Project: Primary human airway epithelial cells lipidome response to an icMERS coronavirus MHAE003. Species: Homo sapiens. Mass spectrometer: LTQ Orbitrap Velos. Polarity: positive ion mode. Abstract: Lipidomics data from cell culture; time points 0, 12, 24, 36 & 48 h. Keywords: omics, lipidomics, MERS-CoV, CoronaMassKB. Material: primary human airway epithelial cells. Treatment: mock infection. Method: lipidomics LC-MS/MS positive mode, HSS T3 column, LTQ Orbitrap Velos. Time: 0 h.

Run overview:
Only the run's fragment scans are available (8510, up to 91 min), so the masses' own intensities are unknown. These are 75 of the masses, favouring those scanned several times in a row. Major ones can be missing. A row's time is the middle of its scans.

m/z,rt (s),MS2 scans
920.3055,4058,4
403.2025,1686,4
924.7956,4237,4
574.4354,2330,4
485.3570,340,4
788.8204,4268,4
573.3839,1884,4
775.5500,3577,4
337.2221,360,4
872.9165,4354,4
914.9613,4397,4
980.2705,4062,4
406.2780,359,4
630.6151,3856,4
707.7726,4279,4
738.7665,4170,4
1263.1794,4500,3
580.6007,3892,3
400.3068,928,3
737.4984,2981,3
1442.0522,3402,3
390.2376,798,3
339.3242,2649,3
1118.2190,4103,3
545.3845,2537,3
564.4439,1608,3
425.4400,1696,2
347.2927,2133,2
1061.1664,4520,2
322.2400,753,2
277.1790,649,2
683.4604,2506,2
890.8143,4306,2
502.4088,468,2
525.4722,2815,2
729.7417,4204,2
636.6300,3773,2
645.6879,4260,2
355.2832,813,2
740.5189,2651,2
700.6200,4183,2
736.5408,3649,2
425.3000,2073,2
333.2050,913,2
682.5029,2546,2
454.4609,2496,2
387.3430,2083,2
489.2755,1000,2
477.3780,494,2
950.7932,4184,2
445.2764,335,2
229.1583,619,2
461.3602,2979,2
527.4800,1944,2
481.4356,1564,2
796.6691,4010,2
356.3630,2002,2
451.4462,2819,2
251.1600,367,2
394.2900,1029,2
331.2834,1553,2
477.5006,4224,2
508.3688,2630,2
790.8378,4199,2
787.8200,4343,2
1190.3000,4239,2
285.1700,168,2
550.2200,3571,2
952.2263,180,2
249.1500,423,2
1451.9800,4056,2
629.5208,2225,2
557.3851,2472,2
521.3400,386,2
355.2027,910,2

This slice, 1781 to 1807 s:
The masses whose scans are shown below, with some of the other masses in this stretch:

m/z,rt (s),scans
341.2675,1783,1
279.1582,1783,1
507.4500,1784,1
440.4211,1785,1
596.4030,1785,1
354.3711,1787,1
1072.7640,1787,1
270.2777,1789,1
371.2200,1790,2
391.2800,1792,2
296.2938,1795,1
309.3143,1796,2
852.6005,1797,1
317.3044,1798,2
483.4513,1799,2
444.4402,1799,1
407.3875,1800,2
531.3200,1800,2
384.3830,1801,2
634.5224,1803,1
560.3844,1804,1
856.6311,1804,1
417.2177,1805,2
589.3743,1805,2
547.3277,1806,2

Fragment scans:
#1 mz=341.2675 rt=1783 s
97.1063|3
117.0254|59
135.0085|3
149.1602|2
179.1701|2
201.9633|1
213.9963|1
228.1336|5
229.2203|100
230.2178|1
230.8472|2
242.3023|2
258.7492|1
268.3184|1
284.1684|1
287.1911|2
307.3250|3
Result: Tentative composition C20H37O4+. This scan alone may not settle the call. Much of the strong signal is not assigned to this ion.

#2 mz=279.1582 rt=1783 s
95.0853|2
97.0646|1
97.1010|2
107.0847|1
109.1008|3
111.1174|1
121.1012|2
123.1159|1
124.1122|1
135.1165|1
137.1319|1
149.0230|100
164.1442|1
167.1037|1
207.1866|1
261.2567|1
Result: Neutral formula C16H22O4 ([M+H]+); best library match Dibutyl phthalate, SMILES CCCCOC(=O)c1ccccc1C(=O)OCCCC. Stereochemistry is not determined.
Peak formulas, by exact mass:
- m/z 95.0853 C7H11+
- m/z 109.1008 C8H13+
- m/z 121.1012 C9H13+
- m/z 123.1159 C9H15+
- m/z 135.1165 C10H15+
- m/z 137.1319 C10H17+
- m/z 149.0230 C8H5O3+

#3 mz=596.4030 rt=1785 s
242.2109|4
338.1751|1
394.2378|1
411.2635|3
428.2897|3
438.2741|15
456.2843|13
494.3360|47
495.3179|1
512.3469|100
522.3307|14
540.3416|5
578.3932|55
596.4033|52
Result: Losses from the precursor: H2O to 578.3932. Ranked ion formulas (unconfirmed): C35H54N3O5+, score 0.55. Top candidate: [M+H]+ of C35H53N3O5. Under C35H54N3O5+: assigned product ions: 578.3932 C35H52N3O4+, 540.3416 C31H46N3O5+, 522.3307 C31H44N3O4+, 512.3469 C30H46N3O4+, 494.3360 C30H44N3O3+, 456.2843 C26H38N3O4+, 438.2741 C26H36N3O3+.

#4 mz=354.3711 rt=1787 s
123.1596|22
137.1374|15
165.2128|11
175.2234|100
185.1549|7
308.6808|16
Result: Tentative composition C23H48NO+. This scan alone may not settle the call. Much of the strong signal is not assigned to this ion.

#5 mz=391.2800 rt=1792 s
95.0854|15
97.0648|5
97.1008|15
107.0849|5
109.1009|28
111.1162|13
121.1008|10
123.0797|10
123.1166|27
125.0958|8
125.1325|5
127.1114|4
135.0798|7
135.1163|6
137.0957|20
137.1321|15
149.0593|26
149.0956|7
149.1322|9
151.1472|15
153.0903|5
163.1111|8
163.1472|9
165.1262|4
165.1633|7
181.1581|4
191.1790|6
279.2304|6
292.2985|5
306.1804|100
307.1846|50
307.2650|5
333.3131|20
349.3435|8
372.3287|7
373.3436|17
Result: Ion C22H40NaO4+, likely [M+Na]+ of C22H40O4; structure open. Estimated probability 0.74.
Peak formulas, by exact mass:
- m/z 95.0854 C7H11+
- m/z 97.0648 C6H9O+
- m/z 97.1008 C7H13+
- m/z 107.0849 C8H11+
- m/z 109.1009 C8H13+
- m/z 111.1162 C8H15+
- m/z 121.1008 C9H13+
- m/z 123.0797 C8H11O+
- m/z 123.1166 C9H15+
- m/z 125.0958 C8H13O+
- m/z 125.1325 C9H17+
- m/z 127.1114 C8H15O+
- m/z 135.0798 C9H11O+
- m/z 135.1163 C10H15+
- m/z 137.0957 C9H13O+
- m/z 137.1321 C10H17+
- m/z 149.0593 C9H9O2+
- m/z 149.0956 C10H13O+
- m/z 149.1322 C11H17+
- m/z 151.1472 C11H19+
- m/z 153.0903 C9H13O2+
- m/z 163.1111 C11H15O+
- m/z 163.1472 C12H19+
- m/z 165.1262 C11H17O+
- m/z 165.1633 C12H21+
- m/z 181.1581 C12H21O+
- m/z 191.1790 C14H23+

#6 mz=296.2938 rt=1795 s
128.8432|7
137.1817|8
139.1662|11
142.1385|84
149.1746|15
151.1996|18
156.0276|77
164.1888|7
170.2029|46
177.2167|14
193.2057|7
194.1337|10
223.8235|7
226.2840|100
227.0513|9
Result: Tentative composition C19H38NO+. This scan alone may not settle the call. Much of the strong signal is not assigned to this ion.

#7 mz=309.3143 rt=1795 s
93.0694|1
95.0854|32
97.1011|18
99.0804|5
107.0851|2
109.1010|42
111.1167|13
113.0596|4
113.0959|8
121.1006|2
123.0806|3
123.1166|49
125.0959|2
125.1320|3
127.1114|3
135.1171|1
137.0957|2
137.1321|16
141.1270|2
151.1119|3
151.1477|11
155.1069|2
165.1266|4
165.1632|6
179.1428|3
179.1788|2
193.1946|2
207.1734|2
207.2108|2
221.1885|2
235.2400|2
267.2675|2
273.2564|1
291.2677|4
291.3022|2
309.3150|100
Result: Composition C21H41O+; not identified further. Estimated probability 1.00.
Peak formulas, by exact mass:
- m/z 95.0854 C7H11+
- m/z 97.1011 C7H13+
- m/z 99.0804 C6H11O+
- m/z 107.0851 C8H11+
- m/z 109.1010 C8H13+
- m/z 111.1167 C8H15+
- m/z 113.0959 C7H13O+
- m/z 121.1006 C9H13+
- m/z 123.1166 C9H15+
- m/z 125.1320 C9H17+
- m/z 127.1114 C8H15O+
- m/z 137.1321 C10H17+
- m/z 141.1270 C9H17O+
- m/z 151.1477 C11H19+
- m/z 165.1632 C12H21+
- m/z 179.1788 C13H23+
- m/z 207.2108 C15H27+
- m/z 309.3150 precursor

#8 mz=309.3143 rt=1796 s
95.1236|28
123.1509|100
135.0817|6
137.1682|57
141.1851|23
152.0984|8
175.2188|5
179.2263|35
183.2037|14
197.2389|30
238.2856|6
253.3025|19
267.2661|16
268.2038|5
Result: Composition C21H41O+; not identified further. This scan alone may not settle the call. Much of the strong signal is not assigned to this ion.

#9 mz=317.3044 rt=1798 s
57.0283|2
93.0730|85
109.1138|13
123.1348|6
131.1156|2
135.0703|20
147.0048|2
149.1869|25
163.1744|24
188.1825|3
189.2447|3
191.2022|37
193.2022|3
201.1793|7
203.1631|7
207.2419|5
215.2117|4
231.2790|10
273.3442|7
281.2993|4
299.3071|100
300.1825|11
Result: Tentative composition C19H41O3+. This scan alone may not settle the call. Much of the strong signal is not assigned to this ion.

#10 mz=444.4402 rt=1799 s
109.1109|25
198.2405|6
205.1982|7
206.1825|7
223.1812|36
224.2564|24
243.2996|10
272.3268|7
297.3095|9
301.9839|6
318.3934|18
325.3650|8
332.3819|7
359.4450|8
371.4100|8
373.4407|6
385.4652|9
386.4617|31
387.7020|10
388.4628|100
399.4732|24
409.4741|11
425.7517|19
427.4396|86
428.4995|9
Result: Tentative composition C27H58NO3+. This scan alone may not settle the call. Much of the strong signal is not assigned to this ion.

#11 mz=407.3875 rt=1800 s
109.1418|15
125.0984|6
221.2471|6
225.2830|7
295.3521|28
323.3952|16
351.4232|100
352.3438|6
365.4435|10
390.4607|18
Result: Tentative composition C27H51O2+. This scan alone may not settle the call. Much of the strong signal is not assigned to this ion.

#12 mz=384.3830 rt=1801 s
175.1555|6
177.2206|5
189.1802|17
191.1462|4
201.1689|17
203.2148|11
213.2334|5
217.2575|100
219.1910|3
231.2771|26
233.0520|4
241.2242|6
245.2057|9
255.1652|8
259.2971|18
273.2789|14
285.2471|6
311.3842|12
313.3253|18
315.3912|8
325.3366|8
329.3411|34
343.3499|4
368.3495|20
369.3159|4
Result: Tentative composition C24H50NO2+. Much of the strong signal is not assigned to this ion.

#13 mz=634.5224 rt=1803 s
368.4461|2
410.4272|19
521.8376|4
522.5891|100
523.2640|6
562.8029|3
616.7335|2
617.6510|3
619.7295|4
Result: Likely inorganic or metal-containing ion. This scan alone may not settle the call. Estimated probability 0.78.

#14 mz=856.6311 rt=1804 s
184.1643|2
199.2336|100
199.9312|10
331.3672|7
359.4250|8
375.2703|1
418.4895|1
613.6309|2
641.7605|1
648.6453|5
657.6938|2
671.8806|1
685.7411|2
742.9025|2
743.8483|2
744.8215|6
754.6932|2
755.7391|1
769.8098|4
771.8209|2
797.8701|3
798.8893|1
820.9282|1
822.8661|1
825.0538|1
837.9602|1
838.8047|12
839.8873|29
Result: Tentative composition C44H90NO14+. This scan alone may not settle the call. Much of the strong signal is not assigned to this ion.

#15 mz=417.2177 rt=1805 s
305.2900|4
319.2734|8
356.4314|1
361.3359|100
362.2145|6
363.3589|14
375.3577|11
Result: Tentative composition C23H33N2O3S+. Much of the strong signal is not assigned to this ion.

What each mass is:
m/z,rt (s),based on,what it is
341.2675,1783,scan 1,tentatively C20H37O4+ (the spectrum may be mixed)
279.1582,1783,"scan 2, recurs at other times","putatively Dibutyl phthalate or an isomer, C16H22O4 [M+H]+, usually a lab contaminant (perhaps background, or a peak's tail)"
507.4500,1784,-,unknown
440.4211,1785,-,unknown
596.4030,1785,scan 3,unknown
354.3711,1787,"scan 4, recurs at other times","tentatively C23H48NO+ (the spectrum may be mixed) (perhaps background, or a peak's tail)"
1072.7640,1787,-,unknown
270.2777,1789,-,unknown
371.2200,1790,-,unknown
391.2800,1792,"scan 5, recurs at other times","probably C22H40O4 [M+Na]+ (perhaps background, or a peak's tail)"
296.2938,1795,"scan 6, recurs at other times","tentatively C19H38NO+ (the spectrum may be mixed) (perhaps background, or a peak's tail)"
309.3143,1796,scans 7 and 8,C21H41O+
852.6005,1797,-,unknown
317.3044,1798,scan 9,tentatively C19H41O3+ (the spectrum may be mixed)
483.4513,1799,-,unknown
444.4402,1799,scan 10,tentatively C27H58NO3+ (the spectrum may be mixed)
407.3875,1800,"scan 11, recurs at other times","tentatively C27H51O2+ (the spectrum may be mixed) (perhaps background, or a peak's tail)"
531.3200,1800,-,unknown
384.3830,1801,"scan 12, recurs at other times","tentatively C24H50NO2+ (the spectrum may be mixed) (perhaps background, or a peak's tail)"
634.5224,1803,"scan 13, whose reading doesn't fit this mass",unknown
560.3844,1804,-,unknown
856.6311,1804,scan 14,tentatively C44H90NO14+ (the spectrum may be mixed)
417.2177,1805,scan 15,tentatively C23H33N2O3S+ (the spectrum may be mixed)
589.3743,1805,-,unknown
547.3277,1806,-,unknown